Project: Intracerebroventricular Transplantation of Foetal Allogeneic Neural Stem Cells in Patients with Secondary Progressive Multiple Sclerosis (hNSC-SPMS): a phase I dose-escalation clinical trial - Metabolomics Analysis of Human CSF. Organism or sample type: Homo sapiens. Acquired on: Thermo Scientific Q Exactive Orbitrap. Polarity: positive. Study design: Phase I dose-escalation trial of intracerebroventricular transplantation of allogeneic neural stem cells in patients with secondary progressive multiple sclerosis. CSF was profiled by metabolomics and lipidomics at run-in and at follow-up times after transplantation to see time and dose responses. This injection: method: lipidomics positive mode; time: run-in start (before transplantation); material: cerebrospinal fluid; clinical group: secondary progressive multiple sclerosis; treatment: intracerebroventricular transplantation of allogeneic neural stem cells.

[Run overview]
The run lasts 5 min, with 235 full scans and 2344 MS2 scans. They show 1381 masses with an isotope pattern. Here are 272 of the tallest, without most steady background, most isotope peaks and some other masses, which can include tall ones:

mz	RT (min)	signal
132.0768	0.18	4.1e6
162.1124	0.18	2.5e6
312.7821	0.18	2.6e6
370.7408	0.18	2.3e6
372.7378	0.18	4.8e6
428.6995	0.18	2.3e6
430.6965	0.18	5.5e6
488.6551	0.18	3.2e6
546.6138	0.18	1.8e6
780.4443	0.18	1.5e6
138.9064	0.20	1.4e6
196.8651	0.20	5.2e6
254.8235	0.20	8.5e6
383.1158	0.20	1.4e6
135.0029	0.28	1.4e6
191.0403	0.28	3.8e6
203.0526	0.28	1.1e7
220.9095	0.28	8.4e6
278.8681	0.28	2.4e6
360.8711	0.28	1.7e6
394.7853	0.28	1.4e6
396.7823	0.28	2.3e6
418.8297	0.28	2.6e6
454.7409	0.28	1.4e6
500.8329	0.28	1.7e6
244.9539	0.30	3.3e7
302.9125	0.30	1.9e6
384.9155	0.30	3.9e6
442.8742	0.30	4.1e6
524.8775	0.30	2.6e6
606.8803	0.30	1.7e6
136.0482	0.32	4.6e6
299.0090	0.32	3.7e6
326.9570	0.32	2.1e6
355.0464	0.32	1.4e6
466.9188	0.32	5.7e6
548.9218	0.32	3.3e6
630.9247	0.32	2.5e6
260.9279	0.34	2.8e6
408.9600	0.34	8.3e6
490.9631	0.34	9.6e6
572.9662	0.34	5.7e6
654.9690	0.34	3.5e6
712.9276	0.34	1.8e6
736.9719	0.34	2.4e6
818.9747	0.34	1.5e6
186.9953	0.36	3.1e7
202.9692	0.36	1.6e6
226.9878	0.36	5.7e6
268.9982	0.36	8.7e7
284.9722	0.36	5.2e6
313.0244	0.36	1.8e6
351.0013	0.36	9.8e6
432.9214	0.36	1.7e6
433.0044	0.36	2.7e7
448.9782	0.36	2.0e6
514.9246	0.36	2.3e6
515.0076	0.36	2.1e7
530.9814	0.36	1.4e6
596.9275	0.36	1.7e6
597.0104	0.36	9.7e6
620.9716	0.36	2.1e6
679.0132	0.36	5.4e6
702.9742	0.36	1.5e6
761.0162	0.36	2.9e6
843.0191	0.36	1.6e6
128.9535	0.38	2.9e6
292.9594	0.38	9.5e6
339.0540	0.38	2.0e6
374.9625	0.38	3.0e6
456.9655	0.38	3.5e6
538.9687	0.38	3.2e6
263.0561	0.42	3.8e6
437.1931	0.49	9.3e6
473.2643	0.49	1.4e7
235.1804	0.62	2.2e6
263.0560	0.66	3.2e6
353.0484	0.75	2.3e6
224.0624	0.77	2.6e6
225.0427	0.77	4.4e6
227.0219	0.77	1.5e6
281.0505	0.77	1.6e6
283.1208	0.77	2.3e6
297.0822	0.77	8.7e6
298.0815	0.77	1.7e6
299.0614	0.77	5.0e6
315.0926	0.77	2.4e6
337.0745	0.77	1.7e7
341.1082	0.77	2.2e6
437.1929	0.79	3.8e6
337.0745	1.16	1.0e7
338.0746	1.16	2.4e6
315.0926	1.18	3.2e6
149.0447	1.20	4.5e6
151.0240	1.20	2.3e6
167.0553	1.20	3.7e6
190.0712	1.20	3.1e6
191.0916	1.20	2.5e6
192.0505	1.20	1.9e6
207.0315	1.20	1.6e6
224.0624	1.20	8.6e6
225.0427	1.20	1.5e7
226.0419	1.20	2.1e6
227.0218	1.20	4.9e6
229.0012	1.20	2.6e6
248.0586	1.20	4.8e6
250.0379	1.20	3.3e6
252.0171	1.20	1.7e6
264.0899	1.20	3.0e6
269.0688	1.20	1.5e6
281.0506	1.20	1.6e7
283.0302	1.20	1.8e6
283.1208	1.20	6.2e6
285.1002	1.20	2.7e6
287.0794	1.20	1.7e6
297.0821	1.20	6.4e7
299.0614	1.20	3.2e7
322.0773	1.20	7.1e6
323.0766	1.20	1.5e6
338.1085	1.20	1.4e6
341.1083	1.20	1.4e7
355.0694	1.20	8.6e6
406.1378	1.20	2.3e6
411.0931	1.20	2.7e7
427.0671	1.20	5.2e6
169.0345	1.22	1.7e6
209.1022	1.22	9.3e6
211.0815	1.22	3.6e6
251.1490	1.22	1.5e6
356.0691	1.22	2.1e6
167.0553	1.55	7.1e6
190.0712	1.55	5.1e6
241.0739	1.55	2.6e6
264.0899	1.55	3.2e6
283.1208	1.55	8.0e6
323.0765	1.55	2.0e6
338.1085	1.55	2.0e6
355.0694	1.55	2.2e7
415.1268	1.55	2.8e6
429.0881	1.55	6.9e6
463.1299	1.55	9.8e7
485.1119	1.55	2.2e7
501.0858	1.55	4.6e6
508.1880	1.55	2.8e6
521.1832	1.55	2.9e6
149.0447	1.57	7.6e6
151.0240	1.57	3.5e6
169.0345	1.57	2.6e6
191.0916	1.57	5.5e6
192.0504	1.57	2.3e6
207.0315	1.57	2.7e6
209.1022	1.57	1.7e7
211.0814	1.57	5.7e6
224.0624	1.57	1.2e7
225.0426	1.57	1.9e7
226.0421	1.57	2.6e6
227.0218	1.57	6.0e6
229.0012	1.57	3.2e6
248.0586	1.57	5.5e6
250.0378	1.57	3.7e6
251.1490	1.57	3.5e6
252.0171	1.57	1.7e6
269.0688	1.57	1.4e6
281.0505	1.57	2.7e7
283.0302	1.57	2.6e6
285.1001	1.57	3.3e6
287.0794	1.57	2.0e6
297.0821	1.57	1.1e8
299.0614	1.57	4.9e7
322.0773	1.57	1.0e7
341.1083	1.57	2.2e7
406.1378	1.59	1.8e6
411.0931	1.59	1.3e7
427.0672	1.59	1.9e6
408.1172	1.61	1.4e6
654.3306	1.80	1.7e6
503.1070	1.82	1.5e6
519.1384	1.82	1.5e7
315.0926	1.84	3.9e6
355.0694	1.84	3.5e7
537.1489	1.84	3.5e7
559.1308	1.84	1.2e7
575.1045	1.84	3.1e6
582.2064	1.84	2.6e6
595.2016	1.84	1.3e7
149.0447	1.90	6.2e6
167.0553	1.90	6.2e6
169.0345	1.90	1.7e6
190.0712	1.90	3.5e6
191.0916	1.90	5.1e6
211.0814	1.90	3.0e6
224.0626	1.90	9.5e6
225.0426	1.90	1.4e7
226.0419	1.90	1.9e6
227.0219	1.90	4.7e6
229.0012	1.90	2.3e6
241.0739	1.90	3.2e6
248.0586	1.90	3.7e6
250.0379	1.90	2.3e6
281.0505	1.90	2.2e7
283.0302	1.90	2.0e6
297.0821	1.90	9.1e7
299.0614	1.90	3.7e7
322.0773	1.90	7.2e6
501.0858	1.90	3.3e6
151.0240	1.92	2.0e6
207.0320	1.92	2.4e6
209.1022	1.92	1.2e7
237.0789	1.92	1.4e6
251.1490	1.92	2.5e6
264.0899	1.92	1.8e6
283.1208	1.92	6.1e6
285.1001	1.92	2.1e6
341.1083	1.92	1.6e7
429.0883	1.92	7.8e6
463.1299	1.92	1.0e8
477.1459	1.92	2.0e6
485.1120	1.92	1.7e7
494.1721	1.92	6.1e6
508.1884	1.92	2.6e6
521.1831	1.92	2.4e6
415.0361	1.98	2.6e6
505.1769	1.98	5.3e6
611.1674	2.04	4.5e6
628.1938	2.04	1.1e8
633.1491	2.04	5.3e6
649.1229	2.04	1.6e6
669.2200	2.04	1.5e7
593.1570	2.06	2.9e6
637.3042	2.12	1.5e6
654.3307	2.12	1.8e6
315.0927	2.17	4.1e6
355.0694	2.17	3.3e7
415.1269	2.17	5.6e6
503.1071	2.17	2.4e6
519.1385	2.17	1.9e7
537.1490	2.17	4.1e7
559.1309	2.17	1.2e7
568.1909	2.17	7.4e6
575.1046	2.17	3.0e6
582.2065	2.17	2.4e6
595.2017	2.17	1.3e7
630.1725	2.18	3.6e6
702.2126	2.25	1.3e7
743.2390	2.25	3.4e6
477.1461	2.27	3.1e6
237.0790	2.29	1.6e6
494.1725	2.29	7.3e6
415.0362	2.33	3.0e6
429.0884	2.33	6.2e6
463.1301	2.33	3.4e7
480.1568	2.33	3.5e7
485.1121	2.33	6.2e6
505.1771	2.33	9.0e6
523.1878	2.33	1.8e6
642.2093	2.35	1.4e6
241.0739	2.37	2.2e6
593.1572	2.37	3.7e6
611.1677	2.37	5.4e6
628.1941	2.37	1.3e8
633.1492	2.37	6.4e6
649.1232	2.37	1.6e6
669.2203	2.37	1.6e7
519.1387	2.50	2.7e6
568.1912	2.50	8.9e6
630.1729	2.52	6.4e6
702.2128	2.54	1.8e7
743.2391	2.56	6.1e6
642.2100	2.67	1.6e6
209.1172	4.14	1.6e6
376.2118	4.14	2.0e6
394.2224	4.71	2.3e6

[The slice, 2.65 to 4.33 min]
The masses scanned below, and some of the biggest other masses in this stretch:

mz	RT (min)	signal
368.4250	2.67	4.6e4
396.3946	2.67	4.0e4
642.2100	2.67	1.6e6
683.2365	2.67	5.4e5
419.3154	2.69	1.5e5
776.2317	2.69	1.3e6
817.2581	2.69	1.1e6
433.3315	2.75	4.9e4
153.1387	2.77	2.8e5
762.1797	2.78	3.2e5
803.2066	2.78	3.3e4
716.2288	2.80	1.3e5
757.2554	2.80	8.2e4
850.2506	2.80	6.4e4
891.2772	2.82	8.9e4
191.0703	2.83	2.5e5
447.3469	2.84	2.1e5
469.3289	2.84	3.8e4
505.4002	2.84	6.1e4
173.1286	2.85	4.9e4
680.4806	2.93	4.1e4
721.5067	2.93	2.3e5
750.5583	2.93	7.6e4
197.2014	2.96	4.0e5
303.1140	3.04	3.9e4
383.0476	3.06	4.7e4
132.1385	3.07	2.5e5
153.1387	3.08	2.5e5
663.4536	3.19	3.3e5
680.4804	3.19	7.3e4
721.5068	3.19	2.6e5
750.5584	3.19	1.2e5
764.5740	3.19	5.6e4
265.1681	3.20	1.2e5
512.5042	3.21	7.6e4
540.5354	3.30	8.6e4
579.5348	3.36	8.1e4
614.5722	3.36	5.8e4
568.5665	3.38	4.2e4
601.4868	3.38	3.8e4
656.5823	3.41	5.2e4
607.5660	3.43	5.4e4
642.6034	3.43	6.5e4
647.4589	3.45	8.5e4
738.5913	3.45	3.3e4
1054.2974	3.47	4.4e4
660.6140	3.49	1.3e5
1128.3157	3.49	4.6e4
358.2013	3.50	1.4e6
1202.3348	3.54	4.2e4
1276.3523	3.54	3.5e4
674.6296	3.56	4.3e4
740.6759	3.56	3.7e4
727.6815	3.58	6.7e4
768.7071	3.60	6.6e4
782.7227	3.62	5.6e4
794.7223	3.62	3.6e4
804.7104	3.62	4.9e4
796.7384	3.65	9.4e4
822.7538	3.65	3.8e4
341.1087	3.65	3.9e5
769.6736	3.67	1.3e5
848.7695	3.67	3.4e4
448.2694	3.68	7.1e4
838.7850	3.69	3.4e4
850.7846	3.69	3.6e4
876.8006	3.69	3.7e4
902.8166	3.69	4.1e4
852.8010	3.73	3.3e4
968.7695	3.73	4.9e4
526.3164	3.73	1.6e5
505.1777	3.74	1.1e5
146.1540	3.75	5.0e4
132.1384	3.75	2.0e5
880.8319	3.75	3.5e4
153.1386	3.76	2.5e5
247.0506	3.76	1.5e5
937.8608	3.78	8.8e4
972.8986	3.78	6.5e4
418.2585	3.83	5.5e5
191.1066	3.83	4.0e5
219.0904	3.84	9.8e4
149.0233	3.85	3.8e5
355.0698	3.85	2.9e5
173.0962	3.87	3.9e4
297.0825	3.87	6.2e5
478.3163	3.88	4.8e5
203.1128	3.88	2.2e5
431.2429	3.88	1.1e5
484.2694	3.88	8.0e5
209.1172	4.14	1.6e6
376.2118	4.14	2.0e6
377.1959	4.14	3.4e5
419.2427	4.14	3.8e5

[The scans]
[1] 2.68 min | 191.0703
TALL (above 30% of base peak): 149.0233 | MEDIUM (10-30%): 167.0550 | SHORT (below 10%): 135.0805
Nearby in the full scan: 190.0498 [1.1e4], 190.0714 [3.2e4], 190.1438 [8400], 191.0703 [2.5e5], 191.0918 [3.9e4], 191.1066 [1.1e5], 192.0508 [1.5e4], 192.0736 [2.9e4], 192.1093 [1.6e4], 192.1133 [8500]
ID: Ion formula C11H11O3+; adduct and structure open.
Annotated peaks:
  149.0233 = C8H5O3+ (loss of C3H6)
  135.0805 = C9H11O+ (loss of C2O2)

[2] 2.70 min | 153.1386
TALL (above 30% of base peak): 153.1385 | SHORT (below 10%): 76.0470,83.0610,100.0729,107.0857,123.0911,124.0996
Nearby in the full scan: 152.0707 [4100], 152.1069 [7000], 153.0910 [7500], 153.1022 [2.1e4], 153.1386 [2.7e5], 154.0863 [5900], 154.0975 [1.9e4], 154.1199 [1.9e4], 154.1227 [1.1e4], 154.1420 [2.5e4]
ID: Ion formula C9H17N2+; adduct and structure open.
Annotated peaks:
  153.1385 = C9H17N2+ precursor
  123.0911 = C7H11N2+ (loss of C2H6)
  107.0857 = C8H11+ (loss of CH6N2)
  83.0610 = C4H7N2+ (loss of C5H10)

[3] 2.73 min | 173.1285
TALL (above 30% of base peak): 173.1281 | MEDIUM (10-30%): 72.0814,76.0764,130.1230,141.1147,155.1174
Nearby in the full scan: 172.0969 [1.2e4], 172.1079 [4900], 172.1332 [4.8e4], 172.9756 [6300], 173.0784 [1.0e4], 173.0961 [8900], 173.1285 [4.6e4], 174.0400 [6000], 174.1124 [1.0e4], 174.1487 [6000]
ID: Ion formula C8H17N2O2+; adduct and structure open.
Annotated peaks:
  173.1281 = C8H17N2O2+ precursor
  155.1174 = C8H15N2O+ (loss of H2O)
  130.1230 = C7H16NO+ (loss of HNCO)
  76.0764 = C3H10NO+ (loss of C5H7NO)
  72.0814 = C4H10N+

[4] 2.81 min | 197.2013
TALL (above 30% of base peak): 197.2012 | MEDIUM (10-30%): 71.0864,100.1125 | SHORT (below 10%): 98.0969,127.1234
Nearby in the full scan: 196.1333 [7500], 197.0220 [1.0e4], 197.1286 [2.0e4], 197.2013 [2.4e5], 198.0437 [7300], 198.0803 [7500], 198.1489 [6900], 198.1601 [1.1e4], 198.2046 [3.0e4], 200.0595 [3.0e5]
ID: Ion formula C12H25N2+; adduct and structure open.
Annotated peaks:
  197.2012 = C12H25N2+ precursor
  127.1234 = C7H15N2+ (loss of C5H10)
  100.1125 = C6H14N+ (loss of C6H11N)
  98.0969 = C6H12N+ (loss of C6H13N)
  71.0864 = C5H11+

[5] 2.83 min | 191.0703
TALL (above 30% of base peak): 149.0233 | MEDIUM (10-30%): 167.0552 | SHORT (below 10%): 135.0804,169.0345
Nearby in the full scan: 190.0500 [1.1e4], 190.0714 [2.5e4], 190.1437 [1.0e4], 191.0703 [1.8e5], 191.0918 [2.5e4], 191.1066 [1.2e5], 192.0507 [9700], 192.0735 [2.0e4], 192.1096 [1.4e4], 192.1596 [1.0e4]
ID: Ion formula C11H11O3+; adduct and structure open.
Annotated peaks:
  149.0233 = C8H5O3+ (loss of C3H6)
  135.0804 = C9H11O+ (loss of C2O2)
Candidates for C11H12O4 [M+H-H2O]+, with the chance of each:
  2-propoxycarbonylbenzoic acid, CCCOC(=O)c1ccccc1C(=O)O 40%
  other 60%

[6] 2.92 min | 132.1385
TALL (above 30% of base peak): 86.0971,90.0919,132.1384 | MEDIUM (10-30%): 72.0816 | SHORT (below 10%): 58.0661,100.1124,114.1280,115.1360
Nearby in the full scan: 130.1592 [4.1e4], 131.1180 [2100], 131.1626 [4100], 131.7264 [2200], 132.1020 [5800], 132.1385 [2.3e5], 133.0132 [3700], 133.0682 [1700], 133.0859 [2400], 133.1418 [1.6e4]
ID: Ion formula C7H18NO+; adduct and structure open.
Annotated peaks:
  132.1384 = C7H18NO+ precursor
  114.1280 = C7H16N+ (loss of H2O)
  100.1124 = C6H14N+ (loss of CH4O)
  90.0919 = C4H12NO+ (loss of C3H6)
  86.0971 = C5H12N+ (loss of C2H6O)
  72.0816 = C4H10N+ (loss of C3H8O)
  58.0661 = C3H8N+ (loss of C4H10O)

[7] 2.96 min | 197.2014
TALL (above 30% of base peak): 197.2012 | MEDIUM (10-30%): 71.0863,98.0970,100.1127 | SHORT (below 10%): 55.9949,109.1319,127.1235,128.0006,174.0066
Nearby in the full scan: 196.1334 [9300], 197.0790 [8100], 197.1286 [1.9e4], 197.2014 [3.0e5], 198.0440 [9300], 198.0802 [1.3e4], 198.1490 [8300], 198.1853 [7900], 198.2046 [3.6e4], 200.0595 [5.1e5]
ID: Ion formula C12H25N2+; adduct and structure open.
Annotated peaks:
  197.2012 = C12H25N2+ precursor
  127.1235 = C7H15N2+ (loss of C5H10)
  100.1127 = C6H14N+ (loss of C6H11N)
  98.0970 = C6H12N+ (loss of C6H13N)
  71.0863 = C5H11+

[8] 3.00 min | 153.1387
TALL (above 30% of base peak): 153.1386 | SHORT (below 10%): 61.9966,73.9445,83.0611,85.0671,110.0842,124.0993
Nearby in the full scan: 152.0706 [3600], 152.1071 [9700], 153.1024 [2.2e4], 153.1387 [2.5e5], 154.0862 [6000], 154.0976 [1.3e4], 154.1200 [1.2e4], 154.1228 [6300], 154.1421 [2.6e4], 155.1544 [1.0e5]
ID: Ion formula C9H17N2+; adduct and structure open.
Annotated peaks:
  153.1386 = C9H17N2+ precursor
  83.0611 = C4H7N2+ (loss of C5H10)

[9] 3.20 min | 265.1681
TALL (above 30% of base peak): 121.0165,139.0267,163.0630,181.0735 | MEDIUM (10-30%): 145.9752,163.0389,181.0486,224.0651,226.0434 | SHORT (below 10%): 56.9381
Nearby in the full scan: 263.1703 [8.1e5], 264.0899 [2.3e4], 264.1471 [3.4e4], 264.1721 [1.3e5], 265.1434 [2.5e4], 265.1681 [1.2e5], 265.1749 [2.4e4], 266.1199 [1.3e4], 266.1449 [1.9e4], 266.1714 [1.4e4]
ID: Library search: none. Tentative formulas, best first: C11H26N2O3P+, score 0.27.

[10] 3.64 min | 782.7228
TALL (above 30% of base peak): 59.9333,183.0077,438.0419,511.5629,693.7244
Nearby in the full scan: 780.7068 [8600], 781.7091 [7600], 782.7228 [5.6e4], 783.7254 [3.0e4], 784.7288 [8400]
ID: Ion formula probably C48H96NO6+.

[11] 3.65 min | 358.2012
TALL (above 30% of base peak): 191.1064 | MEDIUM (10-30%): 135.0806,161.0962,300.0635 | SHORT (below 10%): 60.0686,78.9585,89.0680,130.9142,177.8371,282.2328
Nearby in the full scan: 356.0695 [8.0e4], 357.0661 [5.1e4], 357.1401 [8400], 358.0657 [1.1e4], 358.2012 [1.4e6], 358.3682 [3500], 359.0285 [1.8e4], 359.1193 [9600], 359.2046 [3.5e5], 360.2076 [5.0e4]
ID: [M+NH4]+ of C21H24O4, probably Bisphenol A diglycidyl ether, CC(C)(c1ccc(OCC2CO2)cc1)c1ccc(OCC2CO2)cc1. Likely class: Benzene and substituted derivatives.
Annotated peaks:
  191.1064 = C12H15O2+ (piece *C(C)(C)c1ccc(OCC2CO2)cc1)
  161.0962 = C11H13O+
  135.0806 = C9H11O+
Candidates for C21H24O4 [M+NH4]+, with the chance of each:
  Bisphenol A diglycidyl ether, CC(C)(c1ccc(OCC2CO2)cc1)c1ccc(OCC2CO2)cc1 87%
  other 13%

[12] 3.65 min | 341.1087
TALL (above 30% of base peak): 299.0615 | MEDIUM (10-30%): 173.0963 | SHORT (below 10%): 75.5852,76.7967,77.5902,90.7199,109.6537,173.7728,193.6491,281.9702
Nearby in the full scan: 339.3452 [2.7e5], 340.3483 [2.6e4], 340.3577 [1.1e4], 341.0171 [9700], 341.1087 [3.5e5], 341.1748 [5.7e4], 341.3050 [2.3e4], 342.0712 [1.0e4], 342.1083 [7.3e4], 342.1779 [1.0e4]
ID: Reads as siloxane background ion. This scan alone may not settle the call.

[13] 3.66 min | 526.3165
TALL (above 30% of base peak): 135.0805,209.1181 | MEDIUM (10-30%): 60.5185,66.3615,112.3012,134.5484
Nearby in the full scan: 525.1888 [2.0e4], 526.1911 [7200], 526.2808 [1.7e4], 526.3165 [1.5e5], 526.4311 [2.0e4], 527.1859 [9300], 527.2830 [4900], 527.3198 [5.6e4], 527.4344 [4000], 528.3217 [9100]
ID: Likely formula C31H40O6 ([M+NH4]+, ion C31H44NO6+). Likely class: Benzene and substituted derivatives. This scan alone may not settle the call.
Annotated peaks:
  209.1181 = C12H17O3+
  135.0805 = C9H11O+
Candidates for C31H40O6 [M+NH4]+, with the chance of each:
  CC(C)OCC(O)COc1ccc(C(C)(C)c2ccc(OCC(O)COCc3ccccc3)cc2)cc1 (in silico) 17%
  other 83%

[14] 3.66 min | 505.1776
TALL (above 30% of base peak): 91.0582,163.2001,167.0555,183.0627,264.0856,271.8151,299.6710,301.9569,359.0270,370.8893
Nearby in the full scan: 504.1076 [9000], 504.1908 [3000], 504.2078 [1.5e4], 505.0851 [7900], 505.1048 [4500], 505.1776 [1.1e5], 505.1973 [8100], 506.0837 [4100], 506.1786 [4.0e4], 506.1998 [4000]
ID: Reads as siloxane background ion. This scan alone may not settle the call.

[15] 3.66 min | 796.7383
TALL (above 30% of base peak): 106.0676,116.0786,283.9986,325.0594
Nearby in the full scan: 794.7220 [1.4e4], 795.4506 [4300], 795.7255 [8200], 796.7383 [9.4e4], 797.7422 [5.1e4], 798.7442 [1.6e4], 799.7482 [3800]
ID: Ion formula probably C49H98NO6+. Some main peaks are unassigned, so the spectrum may be mixed.

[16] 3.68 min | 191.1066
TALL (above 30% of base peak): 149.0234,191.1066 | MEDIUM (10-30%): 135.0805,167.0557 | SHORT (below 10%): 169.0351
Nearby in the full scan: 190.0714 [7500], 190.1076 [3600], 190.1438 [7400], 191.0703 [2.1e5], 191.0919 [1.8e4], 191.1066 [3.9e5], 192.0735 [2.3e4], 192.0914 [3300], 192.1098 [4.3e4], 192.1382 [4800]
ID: Ion formula C12H15O2+; adduct and structure open. Another ion of the same compound would help confirm this. Some main peaks are unassigned, so the spectrum may be mixed.

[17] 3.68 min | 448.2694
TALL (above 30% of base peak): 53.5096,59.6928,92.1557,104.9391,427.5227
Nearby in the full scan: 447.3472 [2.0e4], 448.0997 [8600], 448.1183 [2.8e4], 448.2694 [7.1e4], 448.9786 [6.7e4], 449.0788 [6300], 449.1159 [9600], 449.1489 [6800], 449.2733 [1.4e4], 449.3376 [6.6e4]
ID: Ion formula probably C25H38NO6+. This scan alone may not settle the call. Some main peaks are unassigned, so the spectrum may be mixed.

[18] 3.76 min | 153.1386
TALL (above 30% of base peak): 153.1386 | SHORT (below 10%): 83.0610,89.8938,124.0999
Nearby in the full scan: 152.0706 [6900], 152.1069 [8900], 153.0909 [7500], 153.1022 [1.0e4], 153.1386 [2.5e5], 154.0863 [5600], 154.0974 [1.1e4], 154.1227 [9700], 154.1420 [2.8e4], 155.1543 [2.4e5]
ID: Ion formula C9H17N2+; adduct and structure open.
Annotated peaks:
  153.1386 = C9H17N2+ precursor
  83.0610 = C4H7N2+ (loss of C5H10)

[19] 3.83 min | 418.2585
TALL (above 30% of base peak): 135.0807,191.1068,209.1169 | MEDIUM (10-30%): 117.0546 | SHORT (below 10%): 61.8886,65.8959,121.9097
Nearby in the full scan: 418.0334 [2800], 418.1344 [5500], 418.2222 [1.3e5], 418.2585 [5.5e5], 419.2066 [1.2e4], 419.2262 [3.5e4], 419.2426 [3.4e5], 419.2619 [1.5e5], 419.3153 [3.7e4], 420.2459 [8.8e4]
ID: Likely formula C24H32O5 ([M+NH4]+, ion C24H36NO5+).
Annotated peaks:
  209.1169 = C12H17O3+
  191.1068 = C12H15O2+
  135.0807 = C9H11O+
  117.0546 = C5H9O3+
Candidates for C24H32O5 [M+NH4]+, with the chance of each:
  CCCOCC(O)COc1ccc(C(C)(C)c2ccc(OCC3CO3)cc2)cc1 27%
  CC(C)OCC(O)COc1ccc(C(C)(C)c2ccc(OCC3CO3)cc2)cc1 (in silico) 16%
  other 57%

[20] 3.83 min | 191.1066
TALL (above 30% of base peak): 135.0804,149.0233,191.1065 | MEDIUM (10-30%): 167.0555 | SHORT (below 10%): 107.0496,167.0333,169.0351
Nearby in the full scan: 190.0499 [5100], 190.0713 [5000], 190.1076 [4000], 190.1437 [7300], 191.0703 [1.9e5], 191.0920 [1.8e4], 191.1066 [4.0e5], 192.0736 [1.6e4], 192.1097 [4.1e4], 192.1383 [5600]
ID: Ion formula C12H15O2+; adduct and structure open. Another ion of the same compound would help confirm this. Some main peaks are unassigned, so the spectrum may be mixed.

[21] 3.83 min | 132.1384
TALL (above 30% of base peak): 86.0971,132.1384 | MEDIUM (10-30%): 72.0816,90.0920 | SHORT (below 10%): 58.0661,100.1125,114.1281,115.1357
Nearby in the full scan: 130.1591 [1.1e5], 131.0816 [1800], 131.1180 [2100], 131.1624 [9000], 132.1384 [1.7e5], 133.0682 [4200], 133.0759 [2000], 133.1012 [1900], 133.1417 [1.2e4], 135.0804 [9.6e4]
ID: Ion formula C7H18NO+; adduct and structure open. Likely class: Organonitrogen compounds.
Annotated peaks:
  132.1384 = C7H18NO+ precursor
  114.1281 = C7H16N+ (loss of H2O)
  100.1125 = C6H14N+ (loss of CH4O)
  90.0920 = C4H12NO+ (loss of C3H6)
  86.0971 = C5H12N+ (loss of C2H6O)
  72.0816 = C4H10N+ (loss of C3H8O)
  58.0661 = C3H8N+ (loss of C4H10O)

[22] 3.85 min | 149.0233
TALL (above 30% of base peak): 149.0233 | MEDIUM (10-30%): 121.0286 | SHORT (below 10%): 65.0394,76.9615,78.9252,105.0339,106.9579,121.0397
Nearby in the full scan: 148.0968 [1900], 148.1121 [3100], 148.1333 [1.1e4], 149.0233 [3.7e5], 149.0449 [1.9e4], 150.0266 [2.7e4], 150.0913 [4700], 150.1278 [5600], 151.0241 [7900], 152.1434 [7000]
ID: Ion formula C8H5O3+; adduct and structure open.
Annotated peaks:
  149.0233 = C8H5O3+ precursor
  121.0286 = C7H5O2+ (loss of CO)
  105.0339 = C7H5O+ (loss of CO2)
  65.0394 = C5H5+ (loss of C3O3)

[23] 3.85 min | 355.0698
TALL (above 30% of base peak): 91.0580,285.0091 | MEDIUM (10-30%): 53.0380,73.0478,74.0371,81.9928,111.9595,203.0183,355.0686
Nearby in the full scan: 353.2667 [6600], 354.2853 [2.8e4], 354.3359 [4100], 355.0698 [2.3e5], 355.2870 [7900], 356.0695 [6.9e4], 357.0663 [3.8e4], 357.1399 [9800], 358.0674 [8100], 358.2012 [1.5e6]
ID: Reads as siloxane background ion.

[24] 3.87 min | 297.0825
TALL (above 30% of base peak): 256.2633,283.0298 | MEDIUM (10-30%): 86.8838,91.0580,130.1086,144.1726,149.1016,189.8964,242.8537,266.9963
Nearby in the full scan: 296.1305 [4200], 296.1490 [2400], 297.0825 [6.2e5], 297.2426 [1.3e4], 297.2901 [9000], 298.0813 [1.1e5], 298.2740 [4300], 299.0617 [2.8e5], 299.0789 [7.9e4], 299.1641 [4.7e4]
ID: Reads as metal adduct ion.

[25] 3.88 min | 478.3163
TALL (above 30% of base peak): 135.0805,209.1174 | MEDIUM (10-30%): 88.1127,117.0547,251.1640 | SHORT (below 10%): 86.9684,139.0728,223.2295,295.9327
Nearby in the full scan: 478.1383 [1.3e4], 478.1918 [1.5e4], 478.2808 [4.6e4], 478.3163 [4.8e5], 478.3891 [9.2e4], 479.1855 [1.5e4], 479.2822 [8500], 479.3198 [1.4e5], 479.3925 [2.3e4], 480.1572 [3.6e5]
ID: Tentatively CC(C)OCC(O)COc1ccc(C(C)(C)c2ccc(OCC(O)COC(C)C)cc2)cc1 or a related isomer (C27H40O6, [M+NH4]+).
Annotated peaks:
  251.1640 = C15H23O3+
  209.1174 = C12H17O3+
  135.0805 = C9H11O+
  117.0547 = C5H9O3+
Candidates for C27H40O6 [M+NH4]+, with the chance of each:
  CC(C)OCC(O)COc1ccc(C(C)(C)c2ccc(OCC(O)COC(C)C)cc2)cc1 41%
  other 59%

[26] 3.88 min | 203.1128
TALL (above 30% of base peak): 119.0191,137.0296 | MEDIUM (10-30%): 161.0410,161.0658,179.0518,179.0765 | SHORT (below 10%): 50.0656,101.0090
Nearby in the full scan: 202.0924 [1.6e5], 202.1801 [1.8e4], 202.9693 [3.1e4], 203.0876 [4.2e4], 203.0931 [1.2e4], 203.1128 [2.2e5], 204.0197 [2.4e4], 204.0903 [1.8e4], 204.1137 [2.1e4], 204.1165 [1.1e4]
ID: Probably not a sample metabolite as such: magnesium adduct ion, MgC8H19O4+.

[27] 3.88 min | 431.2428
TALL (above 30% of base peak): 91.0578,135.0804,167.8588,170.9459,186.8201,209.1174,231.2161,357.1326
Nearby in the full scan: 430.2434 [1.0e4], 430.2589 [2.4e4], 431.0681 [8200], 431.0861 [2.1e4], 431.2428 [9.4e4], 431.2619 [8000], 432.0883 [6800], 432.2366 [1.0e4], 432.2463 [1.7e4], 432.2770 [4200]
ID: Ion formula probably C25H35O6+. This scan alone may not settle the call. Some main peaks are unassigned, so the spectrum may be mixed.

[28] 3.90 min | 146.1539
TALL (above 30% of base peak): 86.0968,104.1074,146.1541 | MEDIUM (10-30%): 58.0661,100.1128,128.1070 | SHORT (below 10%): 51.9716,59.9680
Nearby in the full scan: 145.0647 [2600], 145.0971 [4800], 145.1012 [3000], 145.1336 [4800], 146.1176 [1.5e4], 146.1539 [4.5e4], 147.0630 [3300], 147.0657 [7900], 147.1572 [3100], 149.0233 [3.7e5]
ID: Likely formula C8H19NO ([M+H]+, ion C8H20NO+).
Annotated peaks:
  146.1541 = C8H20NO+ precursor
  104.1074 = C5H14NO+ (loss of C3H6)
  100.1128 = C6H14N+ (loss of C2H6O)
  86.0968 = C5H12N+ (loss of C3H8O)
  58.0661 = C3H8N+ (loss of C5H12O)
Candidates for C8H19NO [M+H]+, with the chance of each:
  N-ethyl-N-propylpropan-1-amine oxide, CCC[N+]([O-])(CC)CCC 31%
  CCCC[N+](C)([O-])CCC (in silico) 6%
  other 63%

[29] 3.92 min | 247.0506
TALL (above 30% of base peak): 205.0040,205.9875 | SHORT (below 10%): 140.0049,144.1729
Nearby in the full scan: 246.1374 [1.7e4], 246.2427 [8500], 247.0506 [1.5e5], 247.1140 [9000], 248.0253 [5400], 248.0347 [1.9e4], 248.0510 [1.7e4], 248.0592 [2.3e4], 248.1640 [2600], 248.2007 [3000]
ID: Reads as metal adduct ion.

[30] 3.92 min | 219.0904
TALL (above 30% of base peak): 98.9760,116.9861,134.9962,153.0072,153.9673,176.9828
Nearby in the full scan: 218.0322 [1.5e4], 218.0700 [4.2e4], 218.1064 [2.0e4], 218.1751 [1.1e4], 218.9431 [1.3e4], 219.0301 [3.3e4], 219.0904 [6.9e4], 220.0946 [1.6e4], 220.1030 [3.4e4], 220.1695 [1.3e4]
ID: Probably not a sample metabolite as such: calcium adduct ion, CaC8H19O4+. The spectrum may be mixed.

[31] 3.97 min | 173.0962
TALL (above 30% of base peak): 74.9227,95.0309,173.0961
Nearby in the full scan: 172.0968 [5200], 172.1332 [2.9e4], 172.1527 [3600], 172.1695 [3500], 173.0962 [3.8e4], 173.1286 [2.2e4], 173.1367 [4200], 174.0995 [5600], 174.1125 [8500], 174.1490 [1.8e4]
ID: Ion formula C12H13O+; adduct and structure open. May be an in-source fragment. The spectrum may be mixed.

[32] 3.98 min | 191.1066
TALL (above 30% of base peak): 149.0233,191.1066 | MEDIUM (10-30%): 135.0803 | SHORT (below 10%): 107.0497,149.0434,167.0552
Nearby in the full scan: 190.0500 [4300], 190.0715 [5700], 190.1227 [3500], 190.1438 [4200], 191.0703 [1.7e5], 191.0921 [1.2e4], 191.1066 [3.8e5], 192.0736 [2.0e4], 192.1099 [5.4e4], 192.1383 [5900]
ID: Ion formula C12H15O2+; adduct and structure open. Another ion of the same compound would help confirm this. Some main peaks are unassigned, so the spectrum may be mixed.

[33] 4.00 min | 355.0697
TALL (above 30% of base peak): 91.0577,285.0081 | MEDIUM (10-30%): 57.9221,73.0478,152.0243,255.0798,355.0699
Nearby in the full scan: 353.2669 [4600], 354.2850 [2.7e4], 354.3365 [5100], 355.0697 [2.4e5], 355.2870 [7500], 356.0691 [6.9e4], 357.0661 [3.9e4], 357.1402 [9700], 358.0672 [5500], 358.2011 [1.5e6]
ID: Reads as siloxane background ion.

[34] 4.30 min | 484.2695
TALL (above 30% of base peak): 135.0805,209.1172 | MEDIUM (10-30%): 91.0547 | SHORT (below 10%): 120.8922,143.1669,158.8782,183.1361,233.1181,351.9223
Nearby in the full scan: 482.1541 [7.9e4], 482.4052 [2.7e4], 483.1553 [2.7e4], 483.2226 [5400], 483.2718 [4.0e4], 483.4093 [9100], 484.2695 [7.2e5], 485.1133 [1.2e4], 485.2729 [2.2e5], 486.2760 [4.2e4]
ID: Likely formula C28H34O6 ([M+NH4]+, ion C28H38NO6+). Likely class: Benzene and substituted derivatives.
Annotated peaks:
  233.1181 = C14H17O3+
  209.1172 = C12H17O3+
  135.0805 = C9H11O+
  91.0547 = C7H7+
Candidates for C28H34O6 [M+NH4]+, with the chance of each:
  CC(C)(c1ccc(OCC(O)CO)cc1)c1ccc(OCC(O)COCc2ccccc2)cc1 (in silico) 22%
  other 78%

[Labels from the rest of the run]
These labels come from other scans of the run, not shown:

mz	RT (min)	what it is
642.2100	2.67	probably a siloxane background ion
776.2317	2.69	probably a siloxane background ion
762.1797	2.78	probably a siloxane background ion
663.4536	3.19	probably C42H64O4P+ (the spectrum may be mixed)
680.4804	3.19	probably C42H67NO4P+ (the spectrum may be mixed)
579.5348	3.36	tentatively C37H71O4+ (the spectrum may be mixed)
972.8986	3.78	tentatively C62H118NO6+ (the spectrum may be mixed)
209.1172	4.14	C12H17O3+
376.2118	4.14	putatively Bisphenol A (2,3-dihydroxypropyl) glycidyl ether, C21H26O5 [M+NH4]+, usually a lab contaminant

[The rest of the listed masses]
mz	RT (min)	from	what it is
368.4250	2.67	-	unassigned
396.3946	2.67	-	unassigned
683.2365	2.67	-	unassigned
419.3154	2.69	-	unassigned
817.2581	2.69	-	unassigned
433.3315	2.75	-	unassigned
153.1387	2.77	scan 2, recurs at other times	C9H17N2+ (perhaps background, or a peak's tail)
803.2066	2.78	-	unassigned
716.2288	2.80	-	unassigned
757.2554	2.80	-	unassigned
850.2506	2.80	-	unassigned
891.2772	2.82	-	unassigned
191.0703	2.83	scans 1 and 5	C11H11O3+
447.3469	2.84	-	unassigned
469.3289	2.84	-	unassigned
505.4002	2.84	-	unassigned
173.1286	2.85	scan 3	C8H17N2O2+
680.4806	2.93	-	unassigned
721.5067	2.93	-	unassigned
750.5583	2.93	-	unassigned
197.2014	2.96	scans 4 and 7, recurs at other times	C12H25N2+ (perhaps background, or a peak's tail)
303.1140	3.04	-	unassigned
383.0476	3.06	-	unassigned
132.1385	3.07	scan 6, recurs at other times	C7H18NO+ (perhaps background, or a peak's tail)
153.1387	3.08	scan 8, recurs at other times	C9H17N2+ (perhaps background, or a peak's tail)
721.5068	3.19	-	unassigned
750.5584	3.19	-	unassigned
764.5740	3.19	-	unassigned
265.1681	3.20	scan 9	unassigned
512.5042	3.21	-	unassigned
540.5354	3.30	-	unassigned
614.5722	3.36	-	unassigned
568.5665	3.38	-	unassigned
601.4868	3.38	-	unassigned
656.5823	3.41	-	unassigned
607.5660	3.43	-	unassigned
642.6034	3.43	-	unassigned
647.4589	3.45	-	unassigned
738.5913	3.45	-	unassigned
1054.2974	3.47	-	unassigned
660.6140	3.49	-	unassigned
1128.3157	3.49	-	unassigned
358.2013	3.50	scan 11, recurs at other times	likely Bisphenol A diglycidyl ether, C21H24O4 [M+NH4]+, usually a lab contaminant (perhaps background, or a peak's tail)
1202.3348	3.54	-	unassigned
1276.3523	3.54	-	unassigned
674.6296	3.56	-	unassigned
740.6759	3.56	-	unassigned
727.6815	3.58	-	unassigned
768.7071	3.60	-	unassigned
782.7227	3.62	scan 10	tentatively C48H96NO6+
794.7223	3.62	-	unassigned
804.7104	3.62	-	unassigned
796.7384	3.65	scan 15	tentatively C49H98NO6+ (the spectrum may be mixed)
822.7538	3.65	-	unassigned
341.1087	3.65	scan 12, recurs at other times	probably a siloxane background ion (perhaps background, or a peak's tail)
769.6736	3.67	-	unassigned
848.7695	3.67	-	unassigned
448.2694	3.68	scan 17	tentatively C25H38NO6+ (the spectrum may be mixed)
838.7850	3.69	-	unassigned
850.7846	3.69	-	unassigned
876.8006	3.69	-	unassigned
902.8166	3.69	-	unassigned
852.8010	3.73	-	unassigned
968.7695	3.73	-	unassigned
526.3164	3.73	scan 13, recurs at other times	probably C31H40O6 [M+NH4]+ (perhaps background, or a peak's tail)
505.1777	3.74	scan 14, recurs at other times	probably a siloxane background ion (perhaps background, or a peak's tail)
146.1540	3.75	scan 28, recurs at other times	probably C8H19NO [M+H]+ (perhaps background, or a peak's tail)
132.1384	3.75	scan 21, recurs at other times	C7H18NO+ (perhaps background, or a peak's tail)
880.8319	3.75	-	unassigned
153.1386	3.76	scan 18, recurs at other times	C9H17N2+ (perhaps background, or a peak's tail)
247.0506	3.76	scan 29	probably a metal adduct ion
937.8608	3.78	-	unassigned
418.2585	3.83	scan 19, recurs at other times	probably C24H32O5 [M+NH4]+ (perhaps background, or a peak's tail)
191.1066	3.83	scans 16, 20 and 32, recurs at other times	probably C12H15O2+ (the spectrum may be mixed) (perhaps background, or a peak's tail)
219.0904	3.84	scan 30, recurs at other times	probably a calcium adduct ion (perhaps background, or a peak's tail)
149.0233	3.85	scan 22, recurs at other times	C8H5O3+ (perhaps background, or a peak's tail)
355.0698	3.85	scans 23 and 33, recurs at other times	probably a siloxane background ion (perhaps background, or a peak's tail)
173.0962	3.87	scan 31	probably C12H13O+ (the spectrum may be mixed)
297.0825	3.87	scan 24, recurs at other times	probably a metal adduct ion (perhaps background, or a peak's tail)
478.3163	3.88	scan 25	tentatively CC(C)OCC(O)COc1ccc(C(C)(C)c2ccc(OCC(O)COC(C)C)cc2)cc1 or an isomer, C27H40O6 [M+NH4]+, usually a lab contaminant
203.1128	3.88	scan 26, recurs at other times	probably a magnesium adduct ion (perhaps background, or a peak's tail)
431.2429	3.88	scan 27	tentatively C25H35O6+ (the spectrum may be mixed)
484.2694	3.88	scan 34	probably C28H34O6 [M+NH4]+
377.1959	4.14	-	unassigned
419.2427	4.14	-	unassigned